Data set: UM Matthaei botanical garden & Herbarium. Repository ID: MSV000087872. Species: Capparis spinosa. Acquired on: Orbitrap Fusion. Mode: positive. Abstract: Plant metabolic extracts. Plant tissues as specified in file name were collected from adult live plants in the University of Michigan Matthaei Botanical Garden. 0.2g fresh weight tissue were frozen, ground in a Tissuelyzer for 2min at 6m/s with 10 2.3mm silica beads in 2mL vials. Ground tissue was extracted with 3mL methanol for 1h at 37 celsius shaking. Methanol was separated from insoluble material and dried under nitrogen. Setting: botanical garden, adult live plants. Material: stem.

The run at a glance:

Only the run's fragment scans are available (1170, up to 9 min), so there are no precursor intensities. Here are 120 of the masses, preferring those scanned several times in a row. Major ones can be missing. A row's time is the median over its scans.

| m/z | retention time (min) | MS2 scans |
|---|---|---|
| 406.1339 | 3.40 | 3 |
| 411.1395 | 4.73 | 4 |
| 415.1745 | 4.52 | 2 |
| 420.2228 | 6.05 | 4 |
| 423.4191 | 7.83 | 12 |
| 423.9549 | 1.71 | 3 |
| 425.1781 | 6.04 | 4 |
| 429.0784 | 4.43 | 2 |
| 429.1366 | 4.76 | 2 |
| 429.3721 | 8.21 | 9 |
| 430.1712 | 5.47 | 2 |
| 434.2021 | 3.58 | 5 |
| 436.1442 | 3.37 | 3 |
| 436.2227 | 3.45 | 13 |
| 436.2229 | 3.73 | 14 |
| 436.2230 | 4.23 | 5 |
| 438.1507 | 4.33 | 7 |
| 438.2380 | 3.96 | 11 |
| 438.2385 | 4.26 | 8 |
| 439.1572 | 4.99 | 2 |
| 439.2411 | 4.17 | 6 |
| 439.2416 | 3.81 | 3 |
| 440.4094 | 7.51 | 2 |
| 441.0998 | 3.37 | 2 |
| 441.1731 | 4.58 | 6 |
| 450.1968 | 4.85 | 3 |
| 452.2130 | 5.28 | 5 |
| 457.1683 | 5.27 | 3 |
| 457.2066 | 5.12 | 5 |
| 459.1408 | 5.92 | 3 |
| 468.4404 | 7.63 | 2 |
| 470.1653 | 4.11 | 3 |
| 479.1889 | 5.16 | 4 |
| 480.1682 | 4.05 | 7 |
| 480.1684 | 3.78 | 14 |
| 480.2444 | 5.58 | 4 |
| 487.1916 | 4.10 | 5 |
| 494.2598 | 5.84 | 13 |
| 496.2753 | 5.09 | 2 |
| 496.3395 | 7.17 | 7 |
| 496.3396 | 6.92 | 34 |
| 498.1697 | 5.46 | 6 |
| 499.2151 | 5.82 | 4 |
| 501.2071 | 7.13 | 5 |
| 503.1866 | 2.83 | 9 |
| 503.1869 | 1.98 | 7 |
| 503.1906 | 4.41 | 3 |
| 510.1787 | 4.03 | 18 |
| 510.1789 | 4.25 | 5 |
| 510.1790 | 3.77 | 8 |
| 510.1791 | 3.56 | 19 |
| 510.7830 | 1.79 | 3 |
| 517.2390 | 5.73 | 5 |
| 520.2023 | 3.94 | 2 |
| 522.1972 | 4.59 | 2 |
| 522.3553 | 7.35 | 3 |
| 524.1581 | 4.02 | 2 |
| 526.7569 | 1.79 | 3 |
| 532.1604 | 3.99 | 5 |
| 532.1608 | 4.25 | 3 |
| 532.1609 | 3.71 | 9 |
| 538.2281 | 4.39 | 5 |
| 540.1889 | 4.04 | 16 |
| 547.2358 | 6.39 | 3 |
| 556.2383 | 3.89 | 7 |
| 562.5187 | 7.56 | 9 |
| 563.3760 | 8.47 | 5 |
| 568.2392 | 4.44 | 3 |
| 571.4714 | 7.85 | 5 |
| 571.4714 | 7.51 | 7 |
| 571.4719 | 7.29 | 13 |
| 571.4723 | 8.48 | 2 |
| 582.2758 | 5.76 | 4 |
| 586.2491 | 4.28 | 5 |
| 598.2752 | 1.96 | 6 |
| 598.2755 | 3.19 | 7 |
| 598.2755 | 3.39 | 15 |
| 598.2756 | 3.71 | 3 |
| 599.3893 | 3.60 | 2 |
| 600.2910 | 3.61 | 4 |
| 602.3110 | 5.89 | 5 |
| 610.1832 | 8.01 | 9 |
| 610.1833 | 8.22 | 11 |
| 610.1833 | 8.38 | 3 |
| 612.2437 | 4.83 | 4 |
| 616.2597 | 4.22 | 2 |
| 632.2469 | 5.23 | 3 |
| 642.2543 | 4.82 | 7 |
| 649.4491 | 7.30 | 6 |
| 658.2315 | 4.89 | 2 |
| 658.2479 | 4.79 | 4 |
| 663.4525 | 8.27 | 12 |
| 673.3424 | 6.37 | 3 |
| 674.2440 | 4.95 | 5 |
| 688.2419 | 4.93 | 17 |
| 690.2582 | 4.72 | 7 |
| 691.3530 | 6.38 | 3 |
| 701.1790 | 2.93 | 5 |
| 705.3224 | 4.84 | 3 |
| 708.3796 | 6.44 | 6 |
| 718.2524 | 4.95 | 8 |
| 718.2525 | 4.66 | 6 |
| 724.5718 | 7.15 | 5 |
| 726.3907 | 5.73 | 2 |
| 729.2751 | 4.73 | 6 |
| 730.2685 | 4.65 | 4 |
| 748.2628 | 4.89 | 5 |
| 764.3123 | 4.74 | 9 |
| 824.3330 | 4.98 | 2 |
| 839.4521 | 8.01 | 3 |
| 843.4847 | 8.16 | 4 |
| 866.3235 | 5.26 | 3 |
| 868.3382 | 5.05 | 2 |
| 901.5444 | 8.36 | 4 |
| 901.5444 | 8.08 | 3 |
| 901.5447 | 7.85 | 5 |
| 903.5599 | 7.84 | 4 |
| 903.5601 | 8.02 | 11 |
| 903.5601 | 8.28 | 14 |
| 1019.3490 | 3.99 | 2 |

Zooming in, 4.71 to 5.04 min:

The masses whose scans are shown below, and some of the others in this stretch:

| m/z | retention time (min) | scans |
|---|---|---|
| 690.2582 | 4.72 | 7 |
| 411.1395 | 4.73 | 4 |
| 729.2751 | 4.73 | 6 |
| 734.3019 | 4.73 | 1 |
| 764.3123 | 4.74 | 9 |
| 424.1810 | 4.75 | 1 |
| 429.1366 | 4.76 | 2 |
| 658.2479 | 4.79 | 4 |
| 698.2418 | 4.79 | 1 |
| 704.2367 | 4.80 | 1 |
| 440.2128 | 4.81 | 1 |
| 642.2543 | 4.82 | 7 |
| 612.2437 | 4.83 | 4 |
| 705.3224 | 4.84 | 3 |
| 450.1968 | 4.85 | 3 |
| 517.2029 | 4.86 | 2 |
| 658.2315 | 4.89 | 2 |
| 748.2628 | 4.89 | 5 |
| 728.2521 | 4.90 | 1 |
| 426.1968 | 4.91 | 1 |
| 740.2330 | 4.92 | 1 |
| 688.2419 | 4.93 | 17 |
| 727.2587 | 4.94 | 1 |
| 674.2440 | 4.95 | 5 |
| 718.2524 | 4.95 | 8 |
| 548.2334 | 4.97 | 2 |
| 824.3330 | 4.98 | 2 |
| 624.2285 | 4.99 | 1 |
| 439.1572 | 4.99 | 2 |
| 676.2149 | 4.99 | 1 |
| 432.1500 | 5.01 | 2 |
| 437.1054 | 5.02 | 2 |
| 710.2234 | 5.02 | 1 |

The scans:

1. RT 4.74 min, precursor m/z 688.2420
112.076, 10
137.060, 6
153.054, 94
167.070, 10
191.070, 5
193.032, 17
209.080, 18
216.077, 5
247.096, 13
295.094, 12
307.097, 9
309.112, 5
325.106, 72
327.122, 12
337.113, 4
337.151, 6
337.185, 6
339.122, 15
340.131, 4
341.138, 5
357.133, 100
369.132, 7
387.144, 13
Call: Low-mass fragments fit 112.076 C6H10NO+. Ranked ion formulas (unconfirmed): C34H42NO12S+ 0.09. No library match.

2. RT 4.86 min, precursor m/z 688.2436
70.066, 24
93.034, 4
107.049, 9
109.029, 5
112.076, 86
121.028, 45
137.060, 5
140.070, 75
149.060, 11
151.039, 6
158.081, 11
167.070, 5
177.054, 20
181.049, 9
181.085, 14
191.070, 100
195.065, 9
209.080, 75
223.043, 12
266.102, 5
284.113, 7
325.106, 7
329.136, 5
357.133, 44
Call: Ranked ion formulas (unconfirmed): C30H42NO17+ 0.69. Assuming C30H42NO17+: peaks explained: 357.133 C20H21O6+, 325.106 C19H17O5+, 284.113 C13H18NO6+, 266.102 C13H16NO5+, 209.080 C11H13O4+, 195.065 C10H11O4+, 191.070 C11H11O3+, 181.085 C10H13O3+, 181.049 C9H9O4+, 177.054 C10H9O3+, 167.070 C9H11O3+, 158.081 C7H12NO3+, 151.039 C8H7O3+, 149.060 C9H9O2+, 137.060 C8H9O2+, 121.028 C7H5O2+, 109.029 C6H5O2+, 107.049 C7H7O+, 93.034 C6H5O+. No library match.

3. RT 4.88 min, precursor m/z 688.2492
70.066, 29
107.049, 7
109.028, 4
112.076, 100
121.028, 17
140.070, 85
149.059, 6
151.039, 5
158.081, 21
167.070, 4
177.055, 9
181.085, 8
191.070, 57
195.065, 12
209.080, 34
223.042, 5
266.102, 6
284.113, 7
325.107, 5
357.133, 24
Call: Low-mass fragments fit 158.081 C7H12NO3+, 140.070 C7H10NO2+, 112.076 C6H10NO+, 107.049 C7H7O+, 70.066 C4H8N+. Possible markers: 70.066 (proline immonium). No formula scored well. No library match.

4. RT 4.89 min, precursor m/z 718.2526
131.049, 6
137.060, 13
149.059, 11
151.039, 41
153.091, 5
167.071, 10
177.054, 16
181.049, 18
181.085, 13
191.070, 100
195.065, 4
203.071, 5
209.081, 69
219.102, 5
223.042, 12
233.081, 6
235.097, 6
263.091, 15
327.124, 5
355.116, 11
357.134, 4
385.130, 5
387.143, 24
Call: Low-mass fragments fit 153.091 C9H13O2+. Ranked ion formulas (unconfirmed): C29H45NNaO18+ 0.14. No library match.

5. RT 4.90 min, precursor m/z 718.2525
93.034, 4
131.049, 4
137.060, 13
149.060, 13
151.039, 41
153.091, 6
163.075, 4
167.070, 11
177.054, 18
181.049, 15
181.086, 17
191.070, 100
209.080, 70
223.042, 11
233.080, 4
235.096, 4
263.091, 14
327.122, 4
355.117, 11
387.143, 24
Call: Ranked ion formulas (unconfirmed): C26H44N3O20+ 0.71; C31H44NO18+ 0.20. The first would be C26H43N3O20 as [M+H]+. Assuming C26H44N3O20+: fragment formulas: 387.143 C21H23O7+, 355.117 C20H19O6+, 327.122 C19H19O5+, 263.091 C14H15O5+, 235.096 C13H15O4+, 233.080 C13H13O4+, 209.080 C11H13O4+, 191.070 C11H11O3+, 181.086 C10H13O3+, 181.049 C9H9O4+, 177.054 C10H9O3+, 167.070 C9H11O3+, 163.075 C10H11O2+, 153.091 C9H13O2+, 151.039 C8H7O3+, 149.060 C9H9O2+, 137.060 C8H9O2+, 131.049 C9H7O+, 93.034 C6H5O+. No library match.

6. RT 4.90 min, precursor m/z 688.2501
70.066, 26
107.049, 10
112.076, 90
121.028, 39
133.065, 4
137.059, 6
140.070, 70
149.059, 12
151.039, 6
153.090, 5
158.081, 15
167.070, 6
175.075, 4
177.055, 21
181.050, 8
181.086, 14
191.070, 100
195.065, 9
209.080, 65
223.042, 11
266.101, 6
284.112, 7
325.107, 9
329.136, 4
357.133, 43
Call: Low-mass fragments fit 158.081 C7H12NO3+, 140.070 C7H10NO2+, 112.076 C6H10NO+, 107.049 C7H7O+, 70.066 C4H8N+. Possible markers: 70.066 (proline immonium). No formula scored well. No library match.

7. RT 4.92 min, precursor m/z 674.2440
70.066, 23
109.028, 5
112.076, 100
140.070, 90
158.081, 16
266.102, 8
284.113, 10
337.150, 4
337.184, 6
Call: Ranked ion formulas (unconfirmed): C33H40NO14+ 0.54. Assuming C33H40NO14+: assigned product ions: 337.184 C15H29O8+, 337.150 C14H25O9+, 284.113 C13H18NO6+, 266.102 C13H16NO5+, 158.081 C7H12NO3+, 109.028 C6H5O2+. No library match.

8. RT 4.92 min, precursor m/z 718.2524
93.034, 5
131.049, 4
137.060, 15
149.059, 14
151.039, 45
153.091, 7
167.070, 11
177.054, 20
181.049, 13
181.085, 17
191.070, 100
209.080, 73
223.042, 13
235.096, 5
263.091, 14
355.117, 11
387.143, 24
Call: Best ion formula, uncertain: C29H45NNaO18+. Another ion of the same compound would help confirm this. (p = 0.58).
Peak formulas, by exact mass:
m/z 93.034 C6H5O+
m/z 131.049 C9H7O+
m/z 137.060 C8H9O2+
m/z 149.059 C9H9O2+
m/z 151.039 C8H7O3+
m/z 153.091 C9H13O2+
m/z 167.070 C9H11O3+
m/z 177.054 C10H9O3+
m/z 181.049 C9H9O4+
m/z 181.085 C10H13O3+
m/z 191.070 C11H11O3+
m/z 209.080 C11H13O4+
m/z 223.042 C5H12NaO8+
m/z 235.096 C13H15O4+
m/z 263.091 C14H15O5+
m/z 355.117 C20H19O6+
m/z 387.143 C21H23O7+

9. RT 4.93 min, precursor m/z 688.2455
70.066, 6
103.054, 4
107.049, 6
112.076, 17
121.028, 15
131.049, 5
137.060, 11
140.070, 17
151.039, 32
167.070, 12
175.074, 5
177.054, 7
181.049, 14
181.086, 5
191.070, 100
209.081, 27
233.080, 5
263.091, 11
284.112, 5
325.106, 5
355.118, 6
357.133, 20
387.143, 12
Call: Level 4: C30H42NO17+.
Peak formulas, by exact mass:
m/z 103.054 C8H7+
m/z 107.049 C7H7O+
m/z 121.028 C7H5O2+
m/z 131.049 C9H7O+
m/z 137.060 C8H9O2+
m/z 151.039 C8H7O3+
m/z 167.070 C9H11O3+
m/z 175.074 C11H11O2+
m/z 177.054 C10H9O3+
m/z 181.049 C9H9O4+
m/z 181.086 C10H13O3+
m/z 191.070 C11H11O3+
m/z 209.081 C11H13O4+
m/z 233.080 C13H13O4+
m/z 263.091 C14H15O5+
m/z 284.112 C13H18NO6+
m/z 325.106 C19H17O5+
m/z 355.118 C20H19O6+
m/z 357.133 C20H21O6+
m/z 387.143 C21H23O7+

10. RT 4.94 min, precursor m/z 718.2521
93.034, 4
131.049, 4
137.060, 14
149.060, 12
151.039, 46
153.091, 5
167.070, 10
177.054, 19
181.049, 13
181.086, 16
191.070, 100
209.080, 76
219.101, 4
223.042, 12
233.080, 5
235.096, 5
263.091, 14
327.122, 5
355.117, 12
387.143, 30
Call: Ranked ion formulas (unconfirmed): C26H44N3O20+ 0.78; C38H40NO13+ 0.09. The first would be C26H43N3O20 as [M+H]+. Assuming C26H44N3O20+: assigned product ions: 387.143 C21H23O7+, 355.117 C20H19O6+, 327.122 C19H19O5+, 263.091 C14H15O5+, 235.096 C13H15O4+, 233.080 C13H13O4+, 219.101 C13H15O3+, 209.080 C11H13O4+, 191.070 C11H11O3+, 181.086 C10H13O3+, 181.049 C9H9O4+, 177.054 C10H9O3+, 167.070 C9H11O3+, 153.091 C9H13O2+, 151.039 C8H7O3+, 149.060 C9H9O2+, 137.060 C8H9O2+, 131.049 C9H7O+, 93.034 C6H5O+. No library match.

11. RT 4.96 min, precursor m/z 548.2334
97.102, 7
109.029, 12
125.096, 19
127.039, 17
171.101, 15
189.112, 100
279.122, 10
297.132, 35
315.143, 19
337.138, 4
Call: C24H38NO13+; most likely C24H34O13 as [M+NH4]+. No structure assigned. This scan alone may not settle the call. (p = 0.80).
Peak formulas, by exact mass:
m/z 97.102 C7H13+
m/z 109.029 C6H5O2+
m/z 125.096 C8H13O+
m/z 127.039 C6H7O3+
m/z 171.101 C9H15O3+
m/z 189.112 C9H17O4+
m/z 279.122 C15H19O5+
m/z 297.132 C15H21O6+
m/z 315.143 C15H23O7+

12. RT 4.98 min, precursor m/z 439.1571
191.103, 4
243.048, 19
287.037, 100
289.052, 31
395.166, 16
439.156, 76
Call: C19H28NaO10+; most likely C19H28O10 as [M+Na]+. No structure assigned. (p = 0.95).
Peak formulas, by exact mass:
m/z 191.103 C10H16NaO2+
m/z 243.048 C8H12NaO7+
m/z 287.037 C9H12NaO9+
m/z 289.052 C9H14NaO9+
m/z 395.166 C18H28NaO8+ (loss of CO2)
m/z 439.156 precursor

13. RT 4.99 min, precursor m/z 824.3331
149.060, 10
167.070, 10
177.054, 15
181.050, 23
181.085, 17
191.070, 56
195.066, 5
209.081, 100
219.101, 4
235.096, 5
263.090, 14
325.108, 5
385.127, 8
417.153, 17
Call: C39H54NO18+; most likely C39H50O18 as [M+NH4]+. No structure assigned. (p = 0.98). Likely class: Lignan glycosides.
Ranked candidates for C39H50O18 [M+NH4]+:
COc1cc(C2OCC3C(c4cc(OC)c(OC(CO)C(O)c5cc(OC)c(OC6OC(CO)C(O)C(O)C6O)c(OC)c5)c(OC)c4)OCC23)cc(OC)c1O 0.09
COc1cc(C(O)C(CO)Oc2c(OC)cc(C3OCC4C(c5cc(OC)c(OC6OC(CO)C(O)C(O)C6O)c(OC)c5)OCC34)cc2OC)cc(OC)c1O 0.07
other 0.84
Peak formulas, by exact mass:
m/z 149.060 C9H9O2+
m/z 167.070 C9H11O3+
m/z 177.054 C10H9O3+
m/z 181.050 C9H9O4+
m/z 181.085 C10H13O3+
m/z 191.070 C11H11O3+
m/z 195.066 C10H11O4+
m/z 209.081 C11H13O4+
m/z 219.101 C13H15O3+
m/z 235.096 C13H15O4+
m/z 263.090 C14H15O5+
m/z 325.108 C19H17O5+
m/z 385.127 C21H21O7+
m/z 417.153 C22H25O8+

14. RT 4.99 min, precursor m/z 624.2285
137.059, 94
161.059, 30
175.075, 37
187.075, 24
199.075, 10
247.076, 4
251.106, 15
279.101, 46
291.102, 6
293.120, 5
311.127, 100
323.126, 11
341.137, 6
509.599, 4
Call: C29H38NO14+; most likely C29H34O14 as [M+NH4]+. No structure assigned. (p = 0.90). Likely class: 2-arylbenzofuran flavonoids.
Ranked candidates for C29H34O14 [M+NH4]+:
COc1cc(C2Oc3c(OC)cc(C=CCOC4OC(COC(=O)CC(=O)O)C(O)C(O)C4O)cc3C2CO)ccc1O (in silico) 0.10
other 0.90
Peak formulas, by exact mass:
m/z 137.059 C8H9O2+
m/z 161.059 C10H9O2+
m/z 175.075 C11H11O2+
m/z 187.075 C12H11O2+
m/z 199.075 C13H11O2+
m/z 247.076 C17H11O2+
m/z 251.106 C17H15O2+
m/z 279.101 C18H15O3+
m/z 291.102 C19H15O3+
m/z 311.127 C19H19O4+
m/z 323.126 C20H19O4+
m/z 341.137 C20H21O5+

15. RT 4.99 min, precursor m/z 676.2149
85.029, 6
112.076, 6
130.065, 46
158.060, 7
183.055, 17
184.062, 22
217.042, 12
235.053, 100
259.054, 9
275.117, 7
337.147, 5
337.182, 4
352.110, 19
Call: Precursor loses C12H20O10 to 352.110. Low-mass fragments fit 130.065 C9H8N+, 112.076 C6H10NO+, 85.029 C4H5O2+. Possible markers: 130.065 (indole methylene). No formula scored well. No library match.

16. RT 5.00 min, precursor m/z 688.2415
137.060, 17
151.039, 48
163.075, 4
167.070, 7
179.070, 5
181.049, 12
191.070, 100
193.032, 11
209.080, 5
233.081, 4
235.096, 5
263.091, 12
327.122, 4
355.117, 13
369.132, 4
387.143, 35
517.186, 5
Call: Best ion formula, uncertain: C34H42NO12S+. (p = 0.53).
Peak formulas, by exact mass:
m/z 137.060 C8H9O2+
m/z 151.039 C8H7O3+
m/z 163.075 C10H11O2+
m/z 167.070 C9H11O3+
m/z 179.070 C10H11O3+
m/z 181.049 C9H9O4+
m/z 191.070 C11H11O3+
m/z 193.032 C10H9O2S+
m/z 209.080 C11H13O4+
m/z 233.081 C13H13O4+
m/z 235.096 C13H15O4+
m/z 263.091 C14H15O5+
m/z 327.122 C19H19O5+
m/z 355.117 C20H19O6+
m/z 369.132 C21H21O6+
m/z 517.186 C30H29O8+

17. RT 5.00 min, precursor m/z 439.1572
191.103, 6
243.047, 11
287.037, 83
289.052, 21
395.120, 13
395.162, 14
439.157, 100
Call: C19H28NaO10+; most likely C19H28O10 as [M+Na]+. No structure assigned. (p = 0.94).
Peak formulas, by exact mass:
m/z 191.103 C10H16NaO2+
m/z 243.047 C8H12NaO7+
m/z 287.037 C9H12NaO9+
m/z 289.052 C9H14NaO9+
m/z 439.157 precursor

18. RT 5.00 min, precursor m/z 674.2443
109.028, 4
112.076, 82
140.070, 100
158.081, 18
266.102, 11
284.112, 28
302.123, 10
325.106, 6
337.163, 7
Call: Ranked ion formulas (unconfirmed): C33H40NO14+ 0.61. Assuming C33H40NO14+: fragments: 337.163 C18H25O6+, 325.106 C19H17O5+, 302.123 C13H20NO7+, 284.112 C13H18NO6+, 266.102 C13H16NO5+, 158.081 C7H12NO3+, 109.028 C6H5O2+. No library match.

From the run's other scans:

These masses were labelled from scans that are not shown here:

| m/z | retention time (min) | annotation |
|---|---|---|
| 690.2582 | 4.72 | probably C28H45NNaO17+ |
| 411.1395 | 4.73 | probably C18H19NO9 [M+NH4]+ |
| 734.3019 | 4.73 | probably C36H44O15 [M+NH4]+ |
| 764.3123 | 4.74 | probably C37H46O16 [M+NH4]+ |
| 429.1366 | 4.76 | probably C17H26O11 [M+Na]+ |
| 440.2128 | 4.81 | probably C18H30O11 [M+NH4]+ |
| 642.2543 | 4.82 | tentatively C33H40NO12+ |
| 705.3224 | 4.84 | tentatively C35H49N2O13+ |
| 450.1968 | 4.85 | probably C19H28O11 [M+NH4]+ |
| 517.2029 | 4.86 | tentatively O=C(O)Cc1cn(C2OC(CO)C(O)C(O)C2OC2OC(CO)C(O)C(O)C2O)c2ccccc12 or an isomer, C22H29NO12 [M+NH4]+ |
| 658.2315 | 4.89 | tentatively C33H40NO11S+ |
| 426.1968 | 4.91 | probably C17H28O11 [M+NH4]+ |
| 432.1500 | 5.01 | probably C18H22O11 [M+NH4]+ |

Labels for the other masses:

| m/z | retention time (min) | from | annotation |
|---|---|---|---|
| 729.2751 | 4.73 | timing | probably [M+H-H2O]+ of the molecule that gives 764.3123 (C37H46O16) |
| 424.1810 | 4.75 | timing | probably [M+NH4]+ of the molecule that gives 429.1366 (C17H26O11) |
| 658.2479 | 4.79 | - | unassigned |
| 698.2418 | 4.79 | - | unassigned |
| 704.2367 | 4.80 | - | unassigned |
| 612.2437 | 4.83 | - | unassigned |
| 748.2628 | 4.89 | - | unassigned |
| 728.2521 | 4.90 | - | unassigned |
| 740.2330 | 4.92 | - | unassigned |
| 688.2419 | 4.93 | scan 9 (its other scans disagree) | C30H42NO17+ |
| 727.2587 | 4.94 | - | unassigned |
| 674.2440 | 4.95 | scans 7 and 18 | unassigned |
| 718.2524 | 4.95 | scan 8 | tentatively C29H45NNaO18+ |
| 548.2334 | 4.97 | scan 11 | probably C24H34O13 [M+NH4]+ |
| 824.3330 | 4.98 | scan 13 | probably C39H50O18 [M+NH4]+ |
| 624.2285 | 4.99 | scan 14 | probably C29H34O14 [M+NH4]+ |
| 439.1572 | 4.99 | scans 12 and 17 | probably C19H28O10 [M+Na]+ |
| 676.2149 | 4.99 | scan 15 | unassigned |
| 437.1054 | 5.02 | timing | probably [M+Na]+ of the molecule that gives 432.1500 (C18H22O11) |
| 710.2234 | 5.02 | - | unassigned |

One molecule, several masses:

- At 4.74 min, 2 masses probably come from one molecule, C37H46O16: 764.3123 [M+NH4]+ and 729.2751 [M+H-H2O]+.
- At 4.76 min, 2 masses probably come from one molecule, C17H26O11: 429.1366 [M+Na]+ and 424.1810 [M+NH4]+.
- At 5.01 min, 2 masses probably come from one molecule, C18H22O11: 432.1500 [M+NH4]+ and 437.1054 [M+Na]+.